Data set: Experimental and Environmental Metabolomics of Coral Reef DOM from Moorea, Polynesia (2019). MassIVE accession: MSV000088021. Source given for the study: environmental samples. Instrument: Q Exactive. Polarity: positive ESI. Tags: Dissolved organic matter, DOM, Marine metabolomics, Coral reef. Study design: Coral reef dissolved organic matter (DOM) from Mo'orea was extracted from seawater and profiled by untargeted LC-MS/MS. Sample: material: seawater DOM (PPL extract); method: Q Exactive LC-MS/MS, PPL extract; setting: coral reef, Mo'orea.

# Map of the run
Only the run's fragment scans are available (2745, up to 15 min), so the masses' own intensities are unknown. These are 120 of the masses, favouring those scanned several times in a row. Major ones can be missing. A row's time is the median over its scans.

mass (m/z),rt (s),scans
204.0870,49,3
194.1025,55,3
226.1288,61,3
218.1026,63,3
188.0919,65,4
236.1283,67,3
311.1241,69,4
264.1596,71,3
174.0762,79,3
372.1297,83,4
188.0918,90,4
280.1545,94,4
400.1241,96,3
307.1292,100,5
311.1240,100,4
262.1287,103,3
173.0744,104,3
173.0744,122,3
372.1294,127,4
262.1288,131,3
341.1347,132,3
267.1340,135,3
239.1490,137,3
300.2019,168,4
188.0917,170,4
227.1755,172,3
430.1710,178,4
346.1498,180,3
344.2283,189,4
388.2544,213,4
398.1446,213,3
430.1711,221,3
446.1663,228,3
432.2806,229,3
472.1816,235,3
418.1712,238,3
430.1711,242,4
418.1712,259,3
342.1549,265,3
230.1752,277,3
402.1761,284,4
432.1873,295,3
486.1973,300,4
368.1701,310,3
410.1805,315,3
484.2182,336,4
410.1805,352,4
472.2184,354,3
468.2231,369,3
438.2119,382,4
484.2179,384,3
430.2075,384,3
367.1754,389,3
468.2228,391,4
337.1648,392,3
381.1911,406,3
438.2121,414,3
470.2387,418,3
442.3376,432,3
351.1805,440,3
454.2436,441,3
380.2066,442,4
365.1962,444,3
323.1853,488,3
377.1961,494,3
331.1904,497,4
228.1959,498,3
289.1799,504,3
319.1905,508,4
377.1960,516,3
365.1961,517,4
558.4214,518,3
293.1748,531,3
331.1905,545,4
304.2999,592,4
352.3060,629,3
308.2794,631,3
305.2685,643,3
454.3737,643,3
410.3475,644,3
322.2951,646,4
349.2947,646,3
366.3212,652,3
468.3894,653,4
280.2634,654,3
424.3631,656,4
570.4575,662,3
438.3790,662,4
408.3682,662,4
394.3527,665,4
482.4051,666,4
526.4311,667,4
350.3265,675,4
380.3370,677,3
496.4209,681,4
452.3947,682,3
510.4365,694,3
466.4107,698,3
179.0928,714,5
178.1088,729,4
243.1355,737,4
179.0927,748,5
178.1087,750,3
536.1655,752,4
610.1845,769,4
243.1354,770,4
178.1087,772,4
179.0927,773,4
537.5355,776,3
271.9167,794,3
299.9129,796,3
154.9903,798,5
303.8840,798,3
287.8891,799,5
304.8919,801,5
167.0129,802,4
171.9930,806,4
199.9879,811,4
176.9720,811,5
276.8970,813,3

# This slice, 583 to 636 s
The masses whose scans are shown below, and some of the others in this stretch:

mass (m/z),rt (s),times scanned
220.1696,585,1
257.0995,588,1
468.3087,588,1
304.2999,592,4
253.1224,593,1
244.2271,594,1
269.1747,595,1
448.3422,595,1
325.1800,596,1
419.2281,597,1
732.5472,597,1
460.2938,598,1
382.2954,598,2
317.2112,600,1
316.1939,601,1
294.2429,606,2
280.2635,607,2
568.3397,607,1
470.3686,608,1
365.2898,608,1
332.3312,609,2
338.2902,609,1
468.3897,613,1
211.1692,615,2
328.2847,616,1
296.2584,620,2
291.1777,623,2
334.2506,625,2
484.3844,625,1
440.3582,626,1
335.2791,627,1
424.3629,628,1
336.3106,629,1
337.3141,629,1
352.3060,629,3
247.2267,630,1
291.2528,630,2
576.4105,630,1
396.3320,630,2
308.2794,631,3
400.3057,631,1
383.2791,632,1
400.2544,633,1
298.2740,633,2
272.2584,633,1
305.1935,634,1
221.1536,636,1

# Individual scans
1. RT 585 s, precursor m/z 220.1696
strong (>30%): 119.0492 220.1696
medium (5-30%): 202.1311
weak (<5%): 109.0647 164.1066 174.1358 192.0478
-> The ion is C14H22NO+. Confidence 1.00. Class: Benzene and substituted derivatives.
Peak assignments: 119.0492 C8H7O+ (loss of C6H15N); 220.1696 C14H22NO+ precursor

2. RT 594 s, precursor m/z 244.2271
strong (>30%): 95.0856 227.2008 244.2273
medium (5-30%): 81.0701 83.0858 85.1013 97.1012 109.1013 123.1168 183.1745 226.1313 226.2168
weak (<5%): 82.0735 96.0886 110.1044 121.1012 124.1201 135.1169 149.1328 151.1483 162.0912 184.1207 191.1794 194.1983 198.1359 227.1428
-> Likely N-lauroylethanolamine, CCCCCCCCCCCC(=O)NCCO or a close isomer (C14H29NO2, [M+H]+). Confidence 0.71. Class: Organonitrogen compounds.
Peak assignments: 81.0701 C6H9+; 83.0858 C6H11+ (loss of C8H19NO2); 85.1013 C6H13+ (loss of C8H17NO2); 95.0856 C7H11+; 97.1012 C7H13+ (loss of C7H17NO2); 109.1013 C8H13+; 123.1168 C9H15+; 183.1745 C12H23O+ (loss of C2H7NO); 226.2168 C14H28NO+ (loss of H2O); 227.2008 C14H27O2+ (loss of NH3); 244.2273 C14H30NO2+ precursor

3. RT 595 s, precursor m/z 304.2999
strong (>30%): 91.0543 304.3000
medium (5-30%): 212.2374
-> Benzododecinium, CCCCCCCCCCCC[N+](C)(C)Cc1ccccc1 or a close isomer (C21H38N, [M]+). Confidence 0.97. Class: Benzene and substituted derivatives.
Peak assignments: 91.0543 C7H7+; 212.2374 C14H30N+ (loss of C7H8); 304.3000 C21H38N+ precursor

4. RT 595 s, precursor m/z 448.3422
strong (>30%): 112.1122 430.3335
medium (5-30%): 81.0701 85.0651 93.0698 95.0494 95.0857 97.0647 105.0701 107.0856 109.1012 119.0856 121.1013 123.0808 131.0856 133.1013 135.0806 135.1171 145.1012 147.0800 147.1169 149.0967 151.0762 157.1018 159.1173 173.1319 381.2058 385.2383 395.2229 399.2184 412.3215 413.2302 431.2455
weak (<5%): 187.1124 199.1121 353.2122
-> Fragments with one fitting formula: 159.1173 C12H15+, 157.1018 C12H13+, 149.0967 C10H13O+, 147.1169 C11H15+, 145.1012 C11H13+, 135.1171 C10H15+, 135.0806 C9H11O+, 133.1013 C10H13+, 131.0856 C10H11+, 123.0808 C8H11O+, 121.1013 C9H13+, 119.0856 C9H11+, 112.1122 C7H14N+, 109.1012 C8H13+, 107.0856 C8H11+, 105.0701 C8H9+, 97.0647 C6H9O+, 95.0857 C7H11+, 95.0494 C6H7O+, 93.0698 C7H9+, 85.0651 C5H9O+, 81.0701 C6H9+.

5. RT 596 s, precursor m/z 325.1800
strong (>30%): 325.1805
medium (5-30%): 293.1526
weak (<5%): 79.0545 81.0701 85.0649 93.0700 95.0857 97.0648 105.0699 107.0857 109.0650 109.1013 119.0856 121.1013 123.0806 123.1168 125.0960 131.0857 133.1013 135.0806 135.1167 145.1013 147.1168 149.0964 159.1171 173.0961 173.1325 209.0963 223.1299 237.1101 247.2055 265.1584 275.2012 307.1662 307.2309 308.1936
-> The ion is C21H25O3+. Confidence 0.95.
Peak assignments: 79.0545 C6H7+; 81.0701 C6H9+; 85.0649 C5H9O+; 93.0700 C7H9+; 95.0857 C7H11+; 97.0648 C6H9O+; 105.0699 C8H9+; 107.0857 C8H11+; 109.0650 C7H9O+; 109.1013 C8H13+; 119.0856 C9H11+; 121.1013 C9H13+; 123.0806 C8H11O+; 123.1168 C9H15+; 125.0960 C8H13O+; 131.0857 C10H11+ (loss of C11H14O3); 133.1013 C10H13+ (loss of C11H12O3); 135.0806 C9H11O+ (loss of C12H14O2); 135.1167 C10H15+ (loss of C11H10O3); 145.1013 C11H13+ (loss of C10H12O3); 147.1168 C11H15+ (loss of C10H10O3); 149.0964 C10H13O+ (loss of C11H12O2); 159.1171 C12H15+ (loss of C9H10O3); 173.0961 C12H13O+ (loss of C9H12O2); 173.1325 C13H17+ (loss of C8H8O3); 209.0963 C15H13O+ (loss of C6H12O2); 265.1584 C19H21O+ (loss of C2H4O2); 325.1805 C21H25O3+ precursor

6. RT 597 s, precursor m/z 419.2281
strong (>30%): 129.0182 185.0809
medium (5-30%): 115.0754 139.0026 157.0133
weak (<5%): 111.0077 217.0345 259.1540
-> Tentatively CCCCOC(=O)COC(=O)CC(O)(CC(=O)OCCCC)C(=O)OCCCC or a related isomer (C20H34O9, [M+H]+). Confidence 0.51. Class: Carboxylic acids and derivatives.
Peak assignments: 111.0077 C5H3O3+; 115.0754 C6H11O2+; 129.0182 C5H5O4+; 157.0133 C6H5O5+; 185.0809 C9H13O4+

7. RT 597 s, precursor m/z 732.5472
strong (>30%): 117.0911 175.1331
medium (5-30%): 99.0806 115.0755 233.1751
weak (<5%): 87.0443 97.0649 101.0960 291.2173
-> Likely PPG (12), CC(O)COC(C)COC(C)COC(C)COC(C)COC(C)COC(C)COC(C)COC(C)COC(C)COC(C)COC(C)CO (C36H74O13, [M+NH4]+). Confidence 0.89. Class: Organooxygen compounds.
Peak assignments: 97.0649 C6H9O+; 99.0806 C6H11O+; 101.0960 C6H13O+; 115.0755 C6H11O2+; 117.0911 C6H13O2+; 175.1331 C9H19O3+; 233.1751 C12H25O4+
Possible structures for C36H74O13 [M+NH4]+ (probability): PPG (12), CC(O)COC(C)COC(C)COC(C)COC(C)COC(C)COC(C)COC(C)COC(C)COC(C)COC(C)COC(C)CO, p=0.89; not listed, p=0.11

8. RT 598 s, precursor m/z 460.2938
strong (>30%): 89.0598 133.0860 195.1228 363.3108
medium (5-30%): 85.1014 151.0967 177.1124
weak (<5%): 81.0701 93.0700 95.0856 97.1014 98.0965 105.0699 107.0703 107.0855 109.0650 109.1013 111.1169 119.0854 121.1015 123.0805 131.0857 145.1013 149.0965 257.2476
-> Likely CCCCCCCCCCCCOCCOCCOCCOCCOS(=O)(=O)O or a close isomer (C20H42O8S, [M+NH4]+). Confidence 0.74. Class: Organic sulfuric acids and derivatives.
Peak assignments: 85.1014 C6H13+; 89.0598 C4H9O2+; 107.0703 C4H11O3+; 119.0854 C9H11+; 133.0860 C6H13O3+; 151.0967 C6H15O4+; 177.1124 C8H17O4+; 195.1228 C8H19O5+; 257.2476 C16H33O2+; 363.3108 C20H43O5+ (loss of H3NO3S)

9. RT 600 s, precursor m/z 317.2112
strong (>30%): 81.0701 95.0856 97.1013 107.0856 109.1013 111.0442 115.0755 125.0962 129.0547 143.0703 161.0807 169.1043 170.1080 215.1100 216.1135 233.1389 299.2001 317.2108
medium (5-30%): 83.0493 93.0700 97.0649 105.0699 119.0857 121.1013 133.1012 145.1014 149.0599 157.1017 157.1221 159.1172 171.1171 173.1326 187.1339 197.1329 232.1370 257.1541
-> The ion is C20H29O3+. Confidence 1.00.
Peak assignments: 81.0701 C6H9+; 83.0493 C5H7O+; 93.0700 C7H9+; 95.0856 C7H11+; 97.0649 C6H9O+; 97.1013 C7H13+; 105.0699 C8H9+; 107.0856 C8H11+; 109.1013 C8H13+; 111.0442 C6H7O2+; 115.0755 C6H11O2+; 119.0857 C9H11+ (loss of C11H18O3); 121.1013 C9H13+ (loss of C11H16O3); 125.0962 C8H13O+ (loss of C12H16O2); 129.0547 C6H9O3+ (loss of C14H20); 133.1012 C10H13+ (loss of C10H16O3); 143.0703 C7H11O3+ (loss of C13H18); 145.1014 C11H13+ (loss of C9H16O3); 149.0599 C9H9O2+ (loss of C11H20O); 157.1017 C12H13+ (loss of C8H16O3); 157.1221 C9H17O2+ (loss of C11H12O); 159.1172 C12H15+ (loss of C8H14O3); 171.1171 C13H15+ (loss of C7H14O3); 173.1326 C13H17+ (loss of C7H12O3); 187.1339 C10H19O3+ (loss of C10H10); 197.1329 C15H17+ (loss of C5H12O3); 257.1541 C17H21O2+ (loss of C3H8O); 299.2001 C20H27O2+ (loss of H2O); 317.2108 C20H29O3+ precursor

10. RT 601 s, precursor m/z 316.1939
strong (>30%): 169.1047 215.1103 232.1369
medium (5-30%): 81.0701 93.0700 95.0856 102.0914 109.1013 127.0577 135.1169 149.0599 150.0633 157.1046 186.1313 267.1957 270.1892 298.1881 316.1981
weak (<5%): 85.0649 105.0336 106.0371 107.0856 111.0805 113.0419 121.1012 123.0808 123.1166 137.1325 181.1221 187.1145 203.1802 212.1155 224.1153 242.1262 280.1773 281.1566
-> C16H30NO3S+; most likely C16H29NO3S as [M+H]+. No structure assigned. Confidence 0.92.
Peak assignments: 81.0701 C6H9+; 93.0700 C7H9+; 95.0856 C7H11+; 102.0914 C5H12NO+; 105.0336 C7H5O+; 109.1013 C8H13+; 113.0419 C6H9S+; 127.0577 C7H11S+ (loss of C9H19NO3); 135.1169 C10H15+ (loss of C6H15NO3S); 149.0599 C9H9O2+; 157.1046 C9H17S+ (loss of C7H13NO3); 169.1047 C10H17S+ (loss of C6H13NO3); 186.1313 C10H20NS+ (loss of C6H10O3); 215.1103 C11H19O2S+ (loss of C5H11NO); 232.1369 C11H22NO2S+ (loss of C5H8O); 267.1957 C16H27O3+ (loss of H3NS); 270.1892 C15H28NOS+ (loss of CH2O2); 316.1981 C16H30NO3S+ precursor

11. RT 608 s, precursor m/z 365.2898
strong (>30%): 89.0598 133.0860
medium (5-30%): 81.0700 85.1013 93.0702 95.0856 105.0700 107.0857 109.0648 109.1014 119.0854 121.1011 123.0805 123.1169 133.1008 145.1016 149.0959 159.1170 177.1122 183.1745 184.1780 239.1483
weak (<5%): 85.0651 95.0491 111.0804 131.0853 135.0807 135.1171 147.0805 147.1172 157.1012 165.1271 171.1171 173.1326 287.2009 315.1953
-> C19H41O6+; most likely C19H40O6 as [M+H]+. No structure assigned. Confidence 0.91.
Peak assignments: 81.0700 C6H9+; 85.1013 C6H13+; 89.0598 C4H9O2+; 93.0702 C7H9+; 95.0491 C6H7O+; 95.0856 C7H11+; 105.0700 C8H9+; 107.0857 C8H11+; 109.0648 C7H9O+; 109.1014 C8H13+; 119.0854 C9H11+; 121.1011 C9H13+; 123.0805 C8H11O+; 123.1169 C9H15+; 133.0860 C6H13O3+; 133.1008 C10H13+; 135.0807 C9H11O+; 135.1171 C10H15+; 145.1016 C11H13+; 147.1172 C11H15+; 149.0959 C10H13O+; 157.1012 C12H13+; 159.1170 C12H15+; 165.1271 C11H17O+; 171.1171 C13H15+; 173.1326 C13H17+; 177.1122 C8H17O4+ (loss of C11H24O2); 183.1745 C12H23O+; 239.1483 C10H23O6+ (loss of C9H18)

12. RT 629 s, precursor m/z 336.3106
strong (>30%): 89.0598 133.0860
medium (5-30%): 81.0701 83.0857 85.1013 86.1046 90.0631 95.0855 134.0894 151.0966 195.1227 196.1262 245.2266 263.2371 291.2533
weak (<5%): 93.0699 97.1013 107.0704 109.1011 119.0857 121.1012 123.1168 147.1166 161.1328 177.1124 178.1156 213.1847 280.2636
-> Likely Triethylene Glycol Monododecyl Ether, CCCCCCCCCCCCOCCOCCOCCO or a close isomer (C18H38O4, [M+NH4]+). Confidence 0.78.
Peak assignments: 81.0701 C6H9+; 83.0857 C6H11+; 85.1013 C6H13+; 95.0855 C7H11+; 109.1011 C8H13+; 151.0966 C6H15O4+ (loss of C12H27N); 291.2533 C16H35O4+ (loss of C2H7N)
Possible structures for C18H38O4 [M+NH4]+ (probability): Triethylene Glycol Monododecyl Ether, CCCCCCCCCCCCOCCOCCOCCO, p=0.31; not listed, p=0.69

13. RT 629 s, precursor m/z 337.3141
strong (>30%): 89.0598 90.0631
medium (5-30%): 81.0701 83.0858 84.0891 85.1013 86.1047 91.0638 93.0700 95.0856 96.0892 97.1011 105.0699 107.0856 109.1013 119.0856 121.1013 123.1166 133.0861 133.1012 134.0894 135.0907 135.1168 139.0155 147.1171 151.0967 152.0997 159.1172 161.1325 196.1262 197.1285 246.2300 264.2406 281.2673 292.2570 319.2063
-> Likely Triethylene Glycol Monododecyl Ether, CCCCCCCCCCCCOCCOCCOCCO or a close isomer (C18H38O4, [M+NH4]+). The selected precursor is its M+1 isotope peak. Confidence 0.73.

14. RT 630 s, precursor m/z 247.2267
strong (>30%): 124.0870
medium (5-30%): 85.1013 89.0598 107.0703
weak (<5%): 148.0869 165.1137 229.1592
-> Ion formula probably C14H31O3+. This scan alone may not settle the call.

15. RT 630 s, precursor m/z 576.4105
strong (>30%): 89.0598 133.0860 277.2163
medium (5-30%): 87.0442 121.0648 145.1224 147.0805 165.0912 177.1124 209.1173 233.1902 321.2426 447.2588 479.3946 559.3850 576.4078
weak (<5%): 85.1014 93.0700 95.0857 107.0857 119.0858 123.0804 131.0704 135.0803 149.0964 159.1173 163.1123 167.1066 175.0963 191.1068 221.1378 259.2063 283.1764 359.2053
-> [M+NH4]+ of C30H54O9; best candidate, uncertain: Anapoe-X-114, CC(C)(C)CC(C)(C)c1ccc(OCCOCCOCCOCCOCCOCCOCCOCCO)cc1. Confidence 0.52.
Peak assignments: 87.0442 C4H7O2+; 89.0598 C4H9O2+; 93.0700 C7H9+; 121.0648 C8H9O+; 131.0704 C6H11O3+; 133.0860 C6H13O3+; 145.1224 C8H17O2+; 147.0805 C10H11O+; 165.0912 C10H13O2+; 177.1124 C8H17O4+; 209.1173 C12H17O3+; 233.1902 C16H25O+; 277.2163 C18H29O2+; 447.2588 C22H39O9+ (loss of C8H19N); 479.3946 C26H55O7+ (loss of C4H3NO2); 559.3850 C30H55O9+ (loss of NH3); 576.4078 C30H58NO9+ precursor
Possible structures for C30H54O9 [M+NH4]+ (probability): Anapoe-X-114, CC(C)(C)CC(C)(C)c1ccc(OCCOCCOCCOCCOCCOCCOCCOCCO)cc1, p=0.52; CCCCCCCCc1ccc(OCCOCCOCCOCCOCCOCCOCCOCCO)cc1, p=0.11; not listed, p=0.37

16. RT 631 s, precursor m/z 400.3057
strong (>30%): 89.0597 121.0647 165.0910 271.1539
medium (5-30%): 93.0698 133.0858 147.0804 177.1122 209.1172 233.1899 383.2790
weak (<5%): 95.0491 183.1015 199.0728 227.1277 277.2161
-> Likely Triton X-45(n=4), CC(C)(C)CC(C)(C)c1ccc(OCCOCCOCCOCCO)cc1 (C22H38O5, [M+NH4]+). Confidence 0.79. Class: Benzene and substituted derivatives.
Peak assignments: 93.0698 C7H9+; 121.0647 C8H9O+; 147.0804 C10H11O+; 165.0910 C10H13O2+; 209.1172 C12H17O3+; 271.1539 C14H23O5+ (loss of C8H19N); 383.2790 C22H39O5+ (loss of NH3)
Possible structures for C22H38O5 [M+NH4]+ (probability): Triton X-45(n=4), CC(C)(C)CC(C)(C)c1ccc(OCCOCCOCCOCCO)cc1, p=0.79; not listed, p=0.21

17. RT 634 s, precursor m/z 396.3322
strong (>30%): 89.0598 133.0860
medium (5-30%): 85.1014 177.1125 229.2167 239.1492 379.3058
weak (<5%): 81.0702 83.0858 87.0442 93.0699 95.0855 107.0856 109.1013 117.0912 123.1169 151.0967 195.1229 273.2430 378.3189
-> Tentatively 2-[2-[2-[2-(2-decoxyethoxy)ethoxy]ethoxy]ethoxy]ethanol, CCCCCCCCCCOCCOCCOCCOCCOCCO or a related isomer (C20H42O6, [M+NH4]+). Confidence 0.51.
Peak assignments: 85.1014 C6H13+; 89.0598 C4H9O2+; 133.0860 C6H13O3+; 151.0967 C6H15O4+; 177.1125 C8H17O4+; 239.1492 C10H23O6+ (loss of C10H23N); 379.3058 C20H43O6+ (loss of NH3)

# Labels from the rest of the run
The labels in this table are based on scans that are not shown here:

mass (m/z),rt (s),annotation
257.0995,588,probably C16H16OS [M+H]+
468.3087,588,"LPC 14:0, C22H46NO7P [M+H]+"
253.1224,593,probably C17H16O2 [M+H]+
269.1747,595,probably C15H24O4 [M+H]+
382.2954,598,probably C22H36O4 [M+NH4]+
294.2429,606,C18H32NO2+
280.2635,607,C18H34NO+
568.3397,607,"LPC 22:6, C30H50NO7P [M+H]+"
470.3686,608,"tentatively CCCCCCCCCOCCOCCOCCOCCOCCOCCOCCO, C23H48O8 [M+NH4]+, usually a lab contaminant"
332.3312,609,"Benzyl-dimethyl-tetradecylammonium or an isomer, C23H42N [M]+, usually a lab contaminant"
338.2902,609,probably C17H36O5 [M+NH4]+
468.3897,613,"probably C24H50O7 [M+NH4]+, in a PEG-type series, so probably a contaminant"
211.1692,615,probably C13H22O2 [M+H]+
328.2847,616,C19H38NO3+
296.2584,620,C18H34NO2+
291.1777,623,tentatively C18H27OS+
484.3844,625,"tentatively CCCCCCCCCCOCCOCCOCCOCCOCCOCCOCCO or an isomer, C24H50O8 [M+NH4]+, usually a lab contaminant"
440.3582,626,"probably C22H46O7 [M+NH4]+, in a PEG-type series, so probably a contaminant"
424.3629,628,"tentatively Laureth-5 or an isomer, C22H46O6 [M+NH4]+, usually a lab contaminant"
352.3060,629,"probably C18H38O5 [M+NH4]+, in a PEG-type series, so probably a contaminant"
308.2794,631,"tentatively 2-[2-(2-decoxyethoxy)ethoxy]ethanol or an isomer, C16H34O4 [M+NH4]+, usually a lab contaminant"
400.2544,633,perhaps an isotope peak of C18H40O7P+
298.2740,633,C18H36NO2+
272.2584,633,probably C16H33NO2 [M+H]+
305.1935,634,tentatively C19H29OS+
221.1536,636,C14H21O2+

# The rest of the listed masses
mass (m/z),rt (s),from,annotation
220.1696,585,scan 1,C14H22NO+
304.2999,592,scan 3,"Benzododecinium or an isomer, C21H38N [M]+, usually a lab contaminant"
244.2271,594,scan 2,"likely N-lauroylethanolamine or an isomer, C14H29NO2 [M+H]+, though it lies in a PEG-type series"
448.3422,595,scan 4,no label
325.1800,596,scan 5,C21H25O3+
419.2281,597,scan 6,"tentatively CCCCOC(=O)COC(=O)CC(O)(CC(=O)OCCCC)C(=O)OCCCC or an isomer, C20H34O9 [M+H]+, usually a lab contaminant"
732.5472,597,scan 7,"likely PPG (12), C36H74O13 [M+NH4]+, usually a lab contaminant"
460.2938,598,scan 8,"likely CCCCCCCCCCCCOCCOCCOCCOCCOS(=O)(=O)O or an isomer, C20H42O8S [M+NH4]+, usually a lab contaminant"
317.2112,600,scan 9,C20H29O3+
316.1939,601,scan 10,probably C16H29NO3S [M+H]+
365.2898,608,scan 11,probably C19H40O6 [M+H]+
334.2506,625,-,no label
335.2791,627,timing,"probably [M+H]+ of the molecule that gives 352.3060 (C18H38O5), in a PEG-type series, so probably a contaminant"
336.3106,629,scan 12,"likely Triethylene Glycol Monododecyl Ether or an isomer, C18H38O4 [M+NH4]+, usually a lab contaminant"
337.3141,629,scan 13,perhaps an isotope peak of C18H42NO4+
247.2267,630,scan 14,tentatively C14H31O3+
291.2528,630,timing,"probably [M+H]+ of the molecule that gives 308.2794 (tentatively 2-[2-(2-decoxyethoxy)ethoxy]ethanol or an isomer), usually a lab contaminant"
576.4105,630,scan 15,"tentatively Anapoe-X-114, C30H54O9 [M+NH4]+, usually a lab contaminant"
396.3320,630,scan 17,"tentatively 2-[2-[2-[2-(2-decoxyethoxy)ethoxy]ethoxy]ethoxy]ethanol or an isomer, C20H42O6 [M+NH4]+, usually a lab contaminant"
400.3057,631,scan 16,"likely Triton X-45(n=4), C22H38O5 [M+NH4]+, usually a lab contaminant"
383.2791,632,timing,"probably [M+H]+ of the molecule that gives 400.3057 (likely Triton X-45(n=4)), usually a lab contaminant"

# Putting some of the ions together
- At 629 s, 2 masses probably come from one molecule, C18H38O5, in a PEG-type series, so probably a contaminant: 352.3060 [M+NH4]+ and 335.2791 [M+H]+.
- At 631 s, 2 masses probably come from one molecule, tentatively 2-[2-(2-decoxyethoxy)ethoxy]ethanol or an isomer (C16H34O4), usually a lab contaminant: 308.2794 [M+NH4]+ and 291.2528 [M+H]+.
- At 631 s, 2 masses probably come from one molecule, likely Triton X-45(n=4) (C22H38O5), usually a lab contaminant: 400.3057 [M+NH4]+ and 383.2791 [M+H]+.